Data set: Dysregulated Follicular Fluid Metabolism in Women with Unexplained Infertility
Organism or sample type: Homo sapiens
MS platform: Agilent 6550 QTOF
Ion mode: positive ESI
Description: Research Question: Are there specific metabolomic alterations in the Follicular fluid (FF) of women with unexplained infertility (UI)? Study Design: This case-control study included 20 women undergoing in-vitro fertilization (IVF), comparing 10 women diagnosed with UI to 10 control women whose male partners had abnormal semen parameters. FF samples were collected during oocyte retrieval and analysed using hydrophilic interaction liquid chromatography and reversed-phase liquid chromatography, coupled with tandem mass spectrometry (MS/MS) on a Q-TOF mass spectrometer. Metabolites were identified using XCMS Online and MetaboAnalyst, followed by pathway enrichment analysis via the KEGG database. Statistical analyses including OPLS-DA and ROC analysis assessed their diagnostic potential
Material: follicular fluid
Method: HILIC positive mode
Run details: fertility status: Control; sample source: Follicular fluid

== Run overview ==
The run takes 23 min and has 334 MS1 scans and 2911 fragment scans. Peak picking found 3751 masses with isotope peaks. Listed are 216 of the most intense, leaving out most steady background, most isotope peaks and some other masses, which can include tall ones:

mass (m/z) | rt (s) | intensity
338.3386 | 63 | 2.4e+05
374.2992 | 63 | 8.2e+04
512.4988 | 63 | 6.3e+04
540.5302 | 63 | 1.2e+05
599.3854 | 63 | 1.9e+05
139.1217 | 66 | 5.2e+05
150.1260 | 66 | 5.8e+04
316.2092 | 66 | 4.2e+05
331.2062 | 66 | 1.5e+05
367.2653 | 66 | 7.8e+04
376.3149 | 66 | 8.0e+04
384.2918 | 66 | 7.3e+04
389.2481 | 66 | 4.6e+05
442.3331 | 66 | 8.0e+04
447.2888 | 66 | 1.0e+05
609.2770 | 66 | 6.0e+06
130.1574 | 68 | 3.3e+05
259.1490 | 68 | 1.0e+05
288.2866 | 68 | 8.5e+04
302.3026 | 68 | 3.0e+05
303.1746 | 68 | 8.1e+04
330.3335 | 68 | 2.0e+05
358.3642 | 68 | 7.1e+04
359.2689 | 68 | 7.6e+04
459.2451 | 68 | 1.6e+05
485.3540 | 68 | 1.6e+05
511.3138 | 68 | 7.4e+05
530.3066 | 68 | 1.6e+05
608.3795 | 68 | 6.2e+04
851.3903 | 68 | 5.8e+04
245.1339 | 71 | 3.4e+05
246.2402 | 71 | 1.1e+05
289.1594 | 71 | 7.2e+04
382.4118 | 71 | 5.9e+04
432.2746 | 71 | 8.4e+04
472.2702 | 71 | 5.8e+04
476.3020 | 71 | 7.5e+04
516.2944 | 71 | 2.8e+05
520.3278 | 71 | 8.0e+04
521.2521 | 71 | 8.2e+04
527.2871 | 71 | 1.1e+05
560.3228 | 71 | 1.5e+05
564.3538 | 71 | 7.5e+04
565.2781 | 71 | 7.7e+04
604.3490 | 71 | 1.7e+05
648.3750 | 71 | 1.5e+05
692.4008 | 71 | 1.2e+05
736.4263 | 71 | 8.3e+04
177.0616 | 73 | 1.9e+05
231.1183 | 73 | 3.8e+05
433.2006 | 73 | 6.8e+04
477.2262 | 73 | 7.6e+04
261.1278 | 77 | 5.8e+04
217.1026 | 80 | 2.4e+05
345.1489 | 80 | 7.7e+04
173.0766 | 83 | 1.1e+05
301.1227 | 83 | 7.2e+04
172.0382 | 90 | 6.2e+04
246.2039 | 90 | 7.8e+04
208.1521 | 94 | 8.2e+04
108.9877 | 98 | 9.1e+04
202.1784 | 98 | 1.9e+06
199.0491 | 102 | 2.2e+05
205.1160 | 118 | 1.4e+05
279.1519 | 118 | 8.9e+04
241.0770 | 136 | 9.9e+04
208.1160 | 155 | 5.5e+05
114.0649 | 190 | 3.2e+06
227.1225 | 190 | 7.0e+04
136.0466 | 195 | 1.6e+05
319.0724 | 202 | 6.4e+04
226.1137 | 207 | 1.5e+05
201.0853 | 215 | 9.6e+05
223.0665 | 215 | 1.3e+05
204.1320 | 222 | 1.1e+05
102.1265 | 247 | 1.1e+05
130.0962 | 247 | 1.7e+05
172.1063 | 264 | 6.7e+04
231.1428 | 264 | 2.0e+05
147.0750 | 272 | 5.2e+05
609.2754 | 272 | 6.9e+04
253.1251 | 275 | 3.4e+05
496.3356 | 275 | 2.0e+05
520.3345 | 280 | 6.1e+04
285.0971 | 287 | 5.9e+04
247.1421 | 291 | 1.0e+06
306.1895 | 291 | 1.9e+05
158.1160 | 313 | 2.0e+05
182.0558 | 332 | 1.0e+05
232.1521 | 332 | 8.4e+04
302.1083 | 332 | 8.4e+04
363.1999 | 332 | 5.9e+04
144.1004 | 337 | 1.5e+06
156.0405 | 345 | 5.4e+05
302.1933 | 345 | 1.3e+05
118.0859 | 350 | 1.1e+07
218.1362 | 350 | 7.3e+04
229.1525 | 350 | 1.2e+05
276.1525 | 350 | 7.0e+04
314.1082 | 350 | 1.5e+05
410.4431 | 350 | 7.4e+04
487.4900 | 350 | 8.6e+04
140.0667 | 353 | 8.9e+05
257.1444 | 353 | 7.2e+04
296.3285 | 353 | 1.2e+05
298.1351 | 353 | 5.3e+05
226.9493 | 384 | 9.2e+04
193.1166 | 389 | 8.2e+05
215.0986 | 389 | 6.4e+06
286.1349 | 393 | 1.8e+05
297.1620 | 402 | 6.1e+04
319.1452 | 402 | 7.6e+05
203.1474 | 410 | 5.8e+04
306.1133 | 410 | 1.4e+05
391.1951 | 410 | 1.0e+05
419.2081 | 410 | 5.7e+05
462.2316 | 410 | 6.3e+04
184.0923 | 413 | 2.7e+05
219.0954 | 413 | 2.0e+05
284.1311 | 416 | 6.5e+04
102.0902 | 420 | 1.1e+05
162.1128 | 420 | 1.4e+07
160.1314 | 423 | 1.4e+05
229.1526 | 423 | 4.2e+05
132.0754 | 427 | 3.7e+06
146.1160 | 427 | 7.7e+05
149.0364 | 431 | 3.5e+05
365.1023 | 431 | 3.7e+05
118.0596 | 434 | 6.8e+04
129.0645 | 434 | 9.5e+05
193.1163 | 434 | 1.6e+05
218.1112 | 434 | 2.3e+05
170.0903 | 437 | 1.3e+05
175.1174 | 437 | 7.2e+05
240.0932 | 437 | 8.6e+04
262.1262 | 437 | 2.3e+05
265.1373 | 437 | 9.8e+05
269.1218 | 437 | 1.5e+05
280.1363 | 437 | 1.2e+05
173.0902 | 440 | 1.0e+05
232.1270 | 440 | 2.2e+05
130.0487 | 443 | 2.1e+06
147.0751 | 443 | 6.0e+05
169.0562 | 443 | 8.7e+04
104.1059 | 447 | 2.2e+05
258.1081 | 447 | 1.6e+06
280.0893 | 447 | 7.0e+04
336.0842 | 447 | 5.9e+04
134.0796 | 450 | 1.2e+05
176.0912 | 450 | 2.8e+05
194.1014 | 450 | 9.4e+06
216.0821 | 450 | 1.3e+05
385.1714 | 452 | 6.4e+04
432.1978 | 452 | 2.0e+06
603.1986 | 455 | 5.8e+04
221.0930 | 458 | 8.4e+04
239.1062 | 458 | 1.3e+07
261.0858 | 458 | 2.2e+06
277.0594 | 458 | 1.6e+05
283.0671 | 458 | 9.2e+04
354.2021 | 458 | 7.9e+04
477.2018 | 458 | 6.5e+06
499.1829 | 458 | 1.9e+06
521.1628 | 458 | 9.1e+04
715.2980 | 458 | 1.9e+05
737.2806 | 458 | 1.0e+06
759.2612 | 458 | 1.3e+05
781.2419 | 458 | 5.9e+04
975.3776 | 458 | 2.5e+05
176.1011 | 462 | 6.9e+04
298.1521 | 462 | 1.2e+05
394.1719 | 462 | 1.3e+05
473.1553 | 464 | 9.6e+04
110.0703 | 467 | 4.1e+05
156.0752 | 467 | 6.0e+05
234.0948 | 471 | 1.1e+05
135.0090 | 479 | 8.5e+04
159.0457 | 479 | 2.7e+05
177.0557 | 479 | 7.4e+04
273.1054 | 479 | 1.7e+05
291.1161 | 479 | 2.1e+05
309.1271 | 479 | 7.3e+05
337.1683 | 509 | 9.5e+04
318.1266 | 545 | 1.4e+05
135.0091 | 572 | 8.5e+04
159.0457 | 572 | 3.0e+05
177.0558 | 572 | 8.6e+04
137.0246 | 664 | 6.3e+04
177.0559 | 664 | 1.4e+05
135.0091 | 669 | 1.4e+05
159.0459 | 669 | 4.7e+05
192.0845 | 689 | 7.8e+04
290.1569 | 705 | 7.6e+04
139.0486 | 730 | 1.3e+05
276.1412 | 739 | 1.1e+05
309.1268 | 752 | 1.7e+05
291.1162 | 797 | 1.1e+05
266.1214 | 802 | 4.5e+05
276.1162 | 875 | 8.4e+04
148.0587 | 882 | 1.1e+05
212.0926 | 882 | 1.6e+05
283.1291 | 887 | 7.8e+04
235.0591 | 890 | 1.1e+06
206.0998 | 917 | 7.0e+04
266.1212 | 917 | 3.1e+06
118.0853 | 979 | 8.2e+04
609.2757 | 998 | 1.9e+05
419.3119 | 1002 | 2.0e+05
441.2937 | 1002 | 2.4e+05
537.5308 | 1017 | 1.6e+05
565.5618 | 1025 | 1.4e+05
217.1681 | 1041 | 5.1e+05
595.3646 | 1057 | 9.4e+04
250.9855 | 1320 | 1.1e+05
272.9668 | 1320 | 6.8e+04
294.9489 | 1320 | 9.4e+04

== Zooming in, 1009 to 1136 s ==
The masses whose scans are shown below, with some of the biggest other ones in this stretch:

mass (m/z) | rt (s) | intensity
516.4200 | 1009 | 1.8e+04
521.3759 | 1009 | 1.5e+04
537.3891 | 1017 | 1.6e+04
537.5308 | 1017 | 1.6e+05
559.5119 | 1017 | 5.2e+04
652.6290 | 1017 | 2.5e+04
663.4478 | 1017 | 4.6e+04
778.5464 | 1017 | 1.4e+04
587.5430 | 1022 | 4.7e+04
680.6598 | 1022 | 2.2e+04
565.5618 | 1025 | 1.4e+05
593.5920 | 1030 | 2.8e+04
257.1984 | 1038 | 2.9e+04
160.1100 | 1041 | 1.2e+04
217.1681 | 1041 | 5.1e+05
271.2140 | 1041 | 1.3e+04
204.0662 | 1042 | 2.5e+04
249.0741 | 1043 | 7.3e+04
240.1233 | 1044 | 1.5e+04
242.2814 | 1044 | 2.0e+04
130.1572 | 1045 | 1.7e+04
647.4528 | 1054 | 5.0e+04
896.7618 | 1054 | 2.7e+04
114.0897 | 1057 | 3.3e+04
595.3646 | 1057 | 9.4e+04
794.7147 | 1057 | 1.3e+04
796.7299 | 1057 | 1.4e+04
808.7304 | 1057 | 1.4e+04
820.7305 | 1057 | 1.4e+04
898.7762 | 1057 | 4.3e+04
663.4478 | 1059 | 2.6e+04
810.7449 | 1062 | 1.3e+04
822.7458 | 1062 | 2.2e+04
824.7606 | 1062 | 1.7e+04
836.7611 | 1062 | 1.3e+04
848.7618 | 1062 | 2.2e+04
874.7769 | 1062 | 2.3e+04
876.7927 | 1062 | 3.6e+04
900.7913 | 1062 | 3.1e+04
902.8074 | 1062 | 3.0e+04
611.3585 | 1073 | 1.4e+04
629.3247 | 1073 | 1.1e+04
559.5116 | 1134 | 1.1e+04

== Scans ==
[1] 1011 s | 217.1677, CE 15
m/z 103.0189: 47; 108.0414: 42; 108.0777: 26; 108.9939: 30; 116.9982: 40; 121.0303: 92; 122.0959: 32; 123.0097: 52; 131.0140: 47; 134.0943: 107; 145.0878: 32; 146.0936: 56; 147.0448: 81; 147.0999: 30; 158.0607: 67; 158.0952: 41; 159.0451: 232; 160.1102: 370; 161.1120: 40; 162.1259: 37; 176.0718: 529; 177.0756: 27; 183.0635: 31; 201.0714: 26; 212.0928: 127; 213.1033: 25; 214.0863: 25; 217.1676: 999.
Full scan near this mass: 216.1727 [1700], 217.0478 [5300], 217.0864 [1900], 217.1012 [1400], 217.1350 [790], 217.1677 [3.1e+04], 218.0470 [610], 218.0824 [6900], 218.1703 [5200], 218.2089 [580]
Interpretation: Small ions: 162.1259 C11H16N+, 160.1102 C11H14N+, 158.0952 C11H12N+, 122.0959 C8H12N+.

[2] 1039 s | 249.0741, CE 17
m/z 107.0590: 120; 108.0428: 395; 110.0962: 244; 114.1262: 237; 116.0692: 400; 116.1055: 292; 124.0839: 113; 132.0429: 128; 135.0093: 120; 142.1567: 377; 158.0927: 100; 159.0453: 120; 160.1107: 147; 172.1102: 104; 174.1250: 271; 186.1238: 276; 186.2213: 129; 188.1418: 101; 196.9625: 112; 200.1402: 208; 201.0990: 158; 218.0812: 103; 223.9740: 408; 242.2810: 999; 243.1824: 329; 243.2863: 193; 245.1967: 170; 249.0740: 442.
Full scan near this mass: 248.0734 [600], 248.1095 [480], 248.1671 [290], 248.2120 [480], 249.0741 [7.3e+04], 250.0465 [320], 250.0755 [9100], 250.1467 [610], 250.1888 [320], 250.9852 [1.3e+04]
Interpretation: Small ions: 116.0692 C5H10NO2+, 107.0590 C6H7N2+.

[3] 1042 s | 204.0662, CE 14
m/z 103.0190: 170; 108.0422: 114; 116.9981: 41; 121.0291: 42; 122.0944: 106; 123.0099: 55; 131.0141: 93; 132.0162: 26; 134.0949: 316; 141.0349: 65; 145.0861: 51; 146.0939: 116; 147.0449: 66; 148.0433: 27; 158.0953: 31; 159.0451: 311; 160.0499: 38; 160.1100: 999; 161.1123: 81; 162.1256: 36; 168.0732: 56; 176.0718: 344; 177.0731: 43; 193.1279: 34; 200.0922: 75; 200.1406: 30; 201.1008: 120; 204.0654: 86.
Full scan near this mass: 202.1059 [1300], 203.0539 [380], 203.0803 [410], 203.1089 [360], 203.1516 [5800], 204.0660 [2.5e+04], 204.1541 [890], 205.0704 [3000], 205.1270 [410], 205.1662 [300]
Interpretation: Mass differences fit CO to 176.0718, CH3NO to 159.0451.

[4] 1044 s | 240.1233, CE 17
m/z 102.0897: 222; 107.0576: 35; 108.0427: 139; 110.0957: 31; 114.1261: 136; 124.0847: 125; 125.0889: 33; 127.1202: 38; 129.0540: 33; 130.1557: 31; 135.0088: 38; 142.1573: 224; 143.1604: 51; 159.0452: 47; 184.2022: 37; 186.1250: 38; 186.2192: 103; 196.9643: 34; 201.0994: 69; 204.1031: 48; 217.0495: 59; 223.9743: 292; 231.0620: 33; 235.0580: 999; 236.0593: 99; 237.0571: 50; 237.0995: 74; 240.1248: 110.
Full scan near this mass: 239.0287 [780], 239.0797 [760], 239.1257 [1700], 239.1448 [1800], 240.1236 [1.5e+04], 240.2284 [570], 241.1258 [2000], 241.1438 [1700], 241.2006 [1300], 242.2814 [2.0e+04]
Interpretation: Small ions: 142.1573 C9H20N+, 114.1261 C7H16N+.

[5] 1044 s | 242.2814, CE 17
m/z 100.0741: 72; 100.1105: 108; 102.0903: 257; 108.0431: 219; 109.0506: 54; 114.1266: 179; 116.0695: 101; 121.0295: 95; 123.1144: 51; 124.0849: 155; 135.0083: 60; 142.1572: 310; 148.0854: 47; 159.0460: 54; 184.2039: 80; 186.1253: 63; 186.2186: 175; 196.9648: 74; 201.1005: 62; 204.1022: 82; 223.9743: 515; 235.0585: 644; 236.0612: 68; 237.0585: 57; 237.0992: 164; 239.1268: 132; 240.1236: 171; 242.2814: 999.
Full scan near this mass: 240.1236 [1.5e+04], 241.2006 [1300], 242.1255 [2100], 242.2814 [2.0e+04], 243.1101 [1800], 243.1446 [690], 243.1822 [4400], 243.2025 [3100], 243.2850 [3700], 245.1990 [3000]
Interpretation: Tentative composition C16H36N+. A better scan would help confirm this. Some main peaks are unassigned, so the spectrum may be mixed.

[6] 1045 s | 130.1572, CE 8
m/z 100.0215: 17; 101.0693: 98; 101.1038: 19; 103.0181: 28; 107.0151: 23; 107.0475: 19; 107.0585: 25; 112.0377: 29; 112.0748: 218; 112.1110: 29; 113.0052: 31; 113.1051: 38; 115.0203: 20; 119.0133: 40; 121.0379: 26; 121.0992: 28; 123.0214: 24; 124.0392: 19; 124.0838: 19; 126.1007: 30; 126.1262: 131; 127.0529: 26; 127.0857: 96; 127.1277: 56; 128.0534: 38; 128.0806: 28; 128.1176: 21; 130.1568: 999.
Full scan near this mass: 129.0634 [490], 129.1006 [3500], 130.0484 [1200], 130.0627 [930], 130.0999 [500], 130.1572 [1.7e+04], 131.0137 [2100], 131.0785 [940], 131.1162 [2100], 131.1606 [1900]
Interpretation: No annotation.

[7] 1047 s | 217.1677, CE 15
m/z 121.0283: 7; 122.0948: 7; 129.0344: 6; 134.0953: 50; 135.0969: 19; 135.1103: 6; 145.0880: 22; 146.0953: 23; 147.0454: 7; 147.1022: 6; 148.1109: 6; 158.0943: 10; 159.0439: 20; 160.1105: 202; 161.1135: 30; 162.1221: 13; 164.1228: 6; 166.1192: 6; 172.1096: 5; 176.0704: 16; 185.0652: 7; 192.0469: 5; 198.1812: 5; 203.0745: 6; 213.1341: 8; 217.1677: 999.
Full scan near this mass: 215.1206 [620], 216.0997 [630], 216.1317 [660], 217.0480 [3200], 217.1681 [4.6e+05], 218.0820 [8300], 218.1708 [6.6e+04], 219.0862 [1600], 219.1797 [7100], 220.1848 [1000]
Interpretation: Tentative composition C14H21N2+. Estimated probability 0.51.
Assigned peaks:
  134.0953 C9H12N+ loss of C5H9N
  145.0880 C10H11N+•
  146.0953 C10H12N+ loss of C4H9N
  158.0943 C11H12N+ loss of C3H9N
  160.1105 C11H14N+ loss of C3H7N
  217.1677 C14H21N2+ (precursor)

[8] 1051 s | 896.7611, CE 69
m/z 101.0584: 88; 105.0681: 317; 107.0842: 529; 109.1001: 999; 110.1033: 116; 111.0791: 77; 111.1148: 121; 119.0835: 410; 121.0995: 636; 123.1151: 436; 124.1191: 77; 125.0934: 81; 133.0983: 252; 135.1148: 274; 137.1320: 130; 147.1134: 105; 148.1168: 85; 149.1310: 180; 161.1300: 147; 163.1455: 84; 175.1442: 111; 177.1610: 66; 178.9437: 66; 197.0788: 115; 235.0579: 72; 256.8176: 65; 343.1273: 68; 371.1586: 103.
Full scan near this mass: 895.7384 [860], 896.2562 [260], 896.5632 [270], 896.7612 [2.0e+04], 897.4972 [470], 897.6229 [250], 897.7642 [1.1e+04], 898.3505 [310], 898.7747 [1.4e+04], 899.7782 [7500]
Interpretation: Tentative composition C57H102NO6+.
Assigned peaks:
  101.0584 C5H9O2+
  105.0681 C8H9+
  107.0842 C8H11+
  109.1001 C8H13+
  111.0791 C7H11O+
  121.0995 C9H13+
  123.1151 C9H15+
  135.1148 C10H15+
  137.1320 C10H17+
  149.1310 C11H17+
  197.0788 C10H13O4+
  235.0579 C12H11O5+

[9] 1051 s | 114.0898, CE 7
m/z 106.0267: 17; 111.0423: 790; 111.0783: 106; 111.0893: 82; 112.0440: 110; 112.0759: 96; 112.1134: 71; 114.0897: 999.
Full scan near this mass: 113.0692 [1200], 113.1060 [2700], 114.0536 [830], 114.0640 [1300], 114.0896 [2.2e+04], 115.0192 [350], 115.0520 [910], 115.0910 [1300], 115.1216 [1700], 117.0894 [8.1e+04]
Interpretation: Tentative composition C6H12NO+. Possibly formed in the source. Some main peaks are unassigned, so the spectrum may be mixed.

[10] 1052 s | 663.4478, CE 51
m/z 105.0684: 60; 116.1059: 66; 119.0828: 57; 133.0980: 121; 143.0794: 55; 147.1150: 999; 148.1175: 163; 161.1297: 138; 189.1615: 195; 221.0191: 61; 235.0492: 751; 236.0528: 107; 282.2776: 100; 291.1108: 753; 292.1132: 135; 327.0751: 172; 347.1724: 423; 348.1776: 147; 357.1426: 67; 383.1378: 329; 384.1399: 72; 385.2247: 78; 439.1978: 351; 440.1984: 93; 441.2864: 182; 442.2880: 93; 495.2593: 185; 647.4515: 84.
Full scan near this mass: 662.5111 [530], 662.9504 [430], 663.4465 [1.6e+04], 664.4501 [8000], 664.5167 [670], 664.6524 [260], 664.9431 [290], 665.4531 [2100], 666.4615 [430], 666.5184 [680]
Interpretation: [M+H]+ of C42H63O4P; a weak lead is Tris(2,4-di-tert-butylphenyl)phosphate, CC(C)(C)c1ccc(OP(=O)(Oc2ccc(C(C)(C)C)cc2C(C)(C)C)Oc2ccc(C(C)(C)C)cc2C(C)(C)C)c(C(C)(C)C)c1 or something close to it. Estimated probability 0.69.
Assigned peaks:
  105.0684 C8H9+
  147.1150 C11H15+
  189.1615 C14H21+
  235.0492 C12H12O3P+
  291.1108 C16H20O3P+
  327.0751 C18H16O4P+
  347.1724 C20H28O3P+
  383.1378 C22H24O4P+
  439.1978 C26H32O4P+
  495.2593 C30H40O4P+
Chance of each structure for C42H63O4P [M+H]+:
  Tris(2,4-di-tert-butylphenyl)phosphate, CC(C)(C)c1ccc(OP(=O)(Oc2ccc(C(C)(C)C)cc2C(C)(C)C)Oc2ccc(C(C)(C)C)cc2C(C)(C)C)c(C(C)(C)C)c1 (0.10)
  not listed (0.90)

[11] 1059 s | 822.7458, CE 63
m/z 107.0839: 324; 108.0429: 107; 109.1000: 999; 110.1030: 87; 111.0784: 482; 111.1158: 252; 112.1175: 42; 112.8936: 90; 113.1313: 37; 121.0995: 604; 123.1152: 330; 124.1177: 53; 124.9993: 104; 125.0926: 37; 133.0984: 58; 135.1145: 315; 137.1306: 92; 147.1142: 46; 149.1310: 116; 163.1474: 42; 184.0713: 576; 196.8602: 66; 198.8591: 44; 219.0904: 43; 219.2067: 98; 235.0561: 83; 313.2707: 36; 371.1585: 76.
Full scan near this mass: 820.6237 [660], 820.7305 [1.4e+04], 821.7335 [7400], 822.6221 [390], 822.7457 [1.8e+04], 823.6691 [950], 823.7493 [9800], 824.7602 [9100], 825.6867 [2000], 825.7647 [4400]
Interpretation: Small ions: 149.1310 C11H17+, 137.1306 C10H17+, 123.1152 C9H15+, 121.0995 C9H13+, 111.1158 C8H15+, 109.1000 C8H13+, 107.0839 C8H11+.

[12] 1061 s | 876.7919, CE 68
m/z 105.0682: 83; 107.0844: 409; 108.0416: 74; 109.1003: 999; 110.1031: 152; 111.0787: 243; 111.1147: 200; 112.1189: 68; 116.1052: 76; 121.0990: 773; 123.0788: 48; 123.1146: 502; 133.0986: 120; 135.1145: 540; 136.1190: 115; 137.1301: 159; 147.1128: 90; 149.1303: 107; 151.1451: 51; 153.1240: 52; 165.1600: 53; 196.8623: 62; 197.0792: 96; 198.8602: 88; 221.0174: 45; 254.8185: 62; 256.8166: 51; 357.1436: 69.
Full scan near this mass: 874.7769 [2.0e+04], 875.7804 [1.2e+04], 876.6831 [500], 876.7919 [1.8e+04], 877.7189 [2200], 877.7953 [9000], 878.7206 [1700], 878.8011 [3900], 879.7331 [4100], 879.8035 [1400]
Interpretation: Tentative composition C55H104NO6+. What was isolated is the M+2 isotope of that ion.

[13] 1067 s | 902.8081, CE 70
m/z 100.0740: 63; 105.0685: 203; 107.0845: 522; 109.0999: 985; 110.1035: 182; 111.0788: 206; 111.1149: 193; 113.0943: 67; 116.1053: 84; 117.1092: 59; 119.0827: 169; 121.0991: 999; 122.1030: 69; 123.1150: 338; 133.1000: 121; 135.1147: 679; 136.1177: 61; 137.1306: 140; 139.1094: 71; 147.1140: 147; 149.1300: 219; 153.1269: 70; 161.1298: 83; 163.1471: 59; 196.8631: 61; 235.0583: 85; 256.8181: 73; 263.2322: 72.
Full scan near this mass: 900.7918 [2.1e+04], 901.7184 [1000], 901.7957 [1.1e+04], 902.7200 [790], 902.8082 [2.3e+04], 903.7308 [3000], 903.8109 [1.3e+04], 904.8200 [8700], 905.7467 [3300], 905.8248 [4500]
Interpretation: The ion is C57H108NO6+. A better scan would help confirm this. Estimated probability 0.97.
Assigned peaks:
  105.0685 C8H9+
  107.0845 C8H11+
  109.0999 C8H13+
  111.0788 C7H11O+
  111.1149 C8H15+
  113.0943 C7H13O+
  123.1150 C9H15+
  133.1000 C10H13+
  137.1306 C10H17+
  153.1269 C10H17O+
  163.1471 C12H19+
  235.0583 C12H11O5+

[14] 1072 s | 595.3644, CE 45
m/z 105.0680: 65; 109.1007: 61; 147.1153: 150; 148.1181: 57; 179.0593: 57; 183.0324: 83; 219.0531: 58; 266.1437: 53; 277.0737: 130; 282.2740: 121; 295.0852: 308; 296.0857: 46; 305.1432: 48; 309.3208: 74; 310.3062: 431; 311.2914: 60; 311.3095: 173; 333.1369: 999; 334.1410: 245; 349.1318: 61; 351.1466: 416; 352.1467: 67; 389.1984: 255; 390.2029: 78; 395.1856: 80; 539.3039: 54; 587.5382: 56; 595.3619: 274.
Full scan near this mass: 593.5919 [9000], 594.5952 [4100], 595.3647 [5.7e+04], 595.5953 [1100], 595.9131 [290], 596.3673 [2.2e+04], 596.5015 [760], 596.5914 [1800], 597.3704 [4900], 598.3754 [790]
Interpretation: Small ions: 147.1153 C11H15+, 109.1007 C8H13+.

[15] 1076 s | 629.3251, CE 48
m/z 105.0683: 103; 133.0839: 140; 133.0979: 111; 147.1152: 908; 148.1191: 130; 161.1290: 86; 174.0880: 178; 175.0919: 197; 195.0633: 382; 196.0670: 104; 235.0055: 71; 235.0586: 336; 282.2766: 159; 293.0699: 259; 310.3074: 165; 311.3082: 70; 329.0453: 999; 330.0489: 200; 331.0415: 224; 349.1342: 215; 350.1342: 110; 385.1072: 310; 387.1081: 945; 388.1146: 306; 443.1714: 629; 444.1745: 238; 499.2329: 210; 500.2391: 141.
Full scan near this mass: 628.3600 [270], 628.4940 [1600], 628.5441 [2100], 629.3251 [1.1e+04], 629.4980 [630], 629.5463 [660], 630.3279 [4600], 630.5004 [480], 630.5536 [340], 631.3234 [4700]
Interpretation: Small ions: 147.1152 C11H15+, 105.0683 C8H9+.

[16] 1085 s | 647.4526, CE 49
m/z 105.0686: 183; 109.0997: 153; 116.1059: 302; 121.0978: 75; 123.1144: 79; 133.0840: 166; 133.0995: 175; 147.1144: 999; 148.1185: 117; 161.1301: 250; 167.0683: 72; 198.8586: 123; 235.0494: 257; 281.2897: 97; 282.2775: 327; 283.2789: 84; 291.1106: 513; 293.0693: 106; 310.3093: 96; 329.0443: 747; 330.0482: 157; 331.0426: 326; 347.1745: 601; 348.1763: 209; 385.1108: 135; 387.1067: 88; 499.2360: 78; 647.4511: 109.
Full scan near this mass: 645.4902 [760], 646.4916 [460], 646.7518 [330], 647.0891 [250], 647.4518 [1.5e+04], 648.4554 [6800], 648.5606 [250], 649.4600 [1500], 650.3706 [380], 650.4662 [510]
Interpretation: Small ions: 133.0995 C10H13+, 109.0997 C8H13+, 105.0686 C8H9+.

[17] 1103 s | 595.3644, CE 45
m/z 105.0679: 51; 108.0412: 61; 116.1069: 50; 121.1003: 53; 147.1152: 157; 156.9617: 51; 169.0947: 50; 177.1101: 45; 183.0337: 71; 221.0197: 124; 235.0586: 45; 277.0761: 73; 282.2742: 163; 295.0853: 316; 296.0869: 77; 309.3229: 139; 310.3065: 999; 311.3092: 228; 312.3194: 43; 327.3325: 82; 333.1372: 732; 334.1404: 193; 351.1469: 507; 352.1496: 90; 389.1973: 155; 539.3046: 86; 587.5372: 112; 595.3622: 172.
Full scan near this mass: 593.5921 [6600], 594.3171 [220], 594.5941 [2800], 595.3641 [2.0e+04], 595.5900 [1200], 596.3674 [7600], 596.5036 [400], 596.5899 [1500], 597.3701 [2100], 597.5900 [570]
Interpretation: Small ions: 147.1152 C11H15+, 121.1003 C9H13+.

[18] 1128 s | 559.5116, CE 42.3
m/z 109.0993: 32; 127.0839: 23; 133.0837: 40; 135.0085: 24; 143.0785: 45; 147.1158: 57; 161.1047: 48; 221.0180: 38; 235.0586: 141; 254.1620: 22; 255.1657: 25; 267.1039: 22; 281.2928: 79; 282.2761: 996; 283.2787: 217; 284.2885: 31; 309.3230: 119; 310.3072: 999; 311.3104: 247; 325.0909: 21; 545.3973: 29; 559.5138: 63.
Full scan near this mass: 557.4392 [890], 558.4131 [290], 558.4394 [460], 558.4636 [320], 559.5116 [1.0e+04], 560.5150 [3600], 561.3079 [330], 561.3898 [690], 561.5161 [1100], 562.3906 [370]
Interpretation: C34H68N2NaO2+; most likely C34H68N2O2 as [M+Na]+. No structure assigned. This ion alone may not settle the call. Estimated probability 0.89.
Assigned peaks:
  143.0785 C4H12N2NaO2+
  147.1158 C11H15+
  281.2928 C18H37N2+
  282.2761 C18H36NO+
  309.3230 C20H41N2+
  310.3072 C20H40NO+
  559.5138 C34H68N2NaO2+ (precursor)

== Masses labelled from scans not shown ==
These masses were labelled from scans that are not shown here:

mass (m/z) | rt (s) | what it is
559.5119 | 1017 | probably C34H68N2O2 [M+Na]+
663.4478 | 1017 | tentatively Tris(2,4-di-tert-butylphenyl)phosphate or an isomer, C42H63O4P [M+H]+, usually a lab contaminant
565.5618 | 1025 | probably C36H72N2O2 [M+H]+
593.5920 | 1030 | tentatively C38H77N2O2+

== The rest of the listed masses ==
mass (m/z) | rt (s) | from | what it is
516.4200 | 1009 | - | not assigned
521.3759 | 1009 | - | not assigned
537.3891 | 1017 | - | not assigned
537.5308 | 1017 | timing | probably [M+H]+ of the molecule that gives 559.5119 (C34H68N2O2)
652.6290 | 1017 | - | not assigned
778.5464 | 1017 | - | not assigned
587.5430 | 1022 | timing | probably [M+Na]+ of the molecule that gives 565.5618 (C36H72N2O2)
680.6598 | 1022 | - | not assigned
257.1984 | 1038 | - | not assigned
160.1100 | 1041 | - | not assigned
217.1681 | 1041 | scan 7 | tentatively C14H21N2+
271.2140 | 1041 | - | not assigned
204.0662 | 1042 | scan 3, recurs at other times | not assigned (perhaps background, or a peak's tail)
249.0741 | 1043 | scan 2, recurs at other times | not assigned (perhaps background, or a peak's tail)
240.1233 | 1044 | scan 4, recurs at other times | not assigned (perhaps background, or a peak's tail)
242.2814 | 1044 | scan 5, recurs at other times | tentatively C16H36N+ (the spectrum may be mixed) (perhaps background, or a peak's tail)
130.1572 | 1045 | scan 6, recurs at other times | not assigned (perhaps background, or a peak's tail)
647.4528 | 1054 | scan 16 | not assigned
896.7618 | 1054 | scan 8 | tentatively C57H102NO6+
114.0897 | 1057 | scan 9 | tentatively C6H12NO+ (the spectrum may be mixed)
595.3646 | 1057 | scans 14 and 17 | not assigned
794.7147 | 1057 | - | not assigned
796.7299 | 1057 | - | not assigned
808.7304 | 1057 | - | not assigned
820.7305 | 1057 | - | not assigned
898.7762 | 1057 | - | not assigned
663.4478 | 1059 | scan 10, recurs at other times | tentatively Tris(2,4-di-tert-butylphenyl)phosphate or an isomer, C42H63O4P [M+H]+, usually a lab contaminant (perhaps background, or a peak's tail)
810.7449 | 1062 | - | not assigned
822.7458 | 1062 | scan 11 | not assigned
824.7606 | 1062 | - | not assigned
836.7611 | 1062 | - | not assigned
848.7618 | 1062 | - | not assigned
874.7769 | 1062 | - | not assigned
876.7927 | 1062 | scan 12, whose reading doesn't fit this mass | not assigned
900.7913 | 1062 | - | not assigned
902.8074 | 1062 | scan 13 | probably C57H108NO6+
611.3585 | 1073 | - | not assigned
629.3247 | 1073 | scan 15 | not assigned
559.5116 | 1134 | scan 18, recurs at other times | probably C34H68N2O2 [M+Na]+ (perhaps background, or a peak's tail)

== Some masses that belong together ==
- At 1017 s, 2 masses probably come from one molecule, C34H68N2O2: 559.5119 [M+Na]+ and 537.5308 [M+H]+.
- At 1025 s, 2 masses probably come from one molecule, C36H72N2O2: 565.5618 [M+H]+ and 587.5430 [M+Na]+.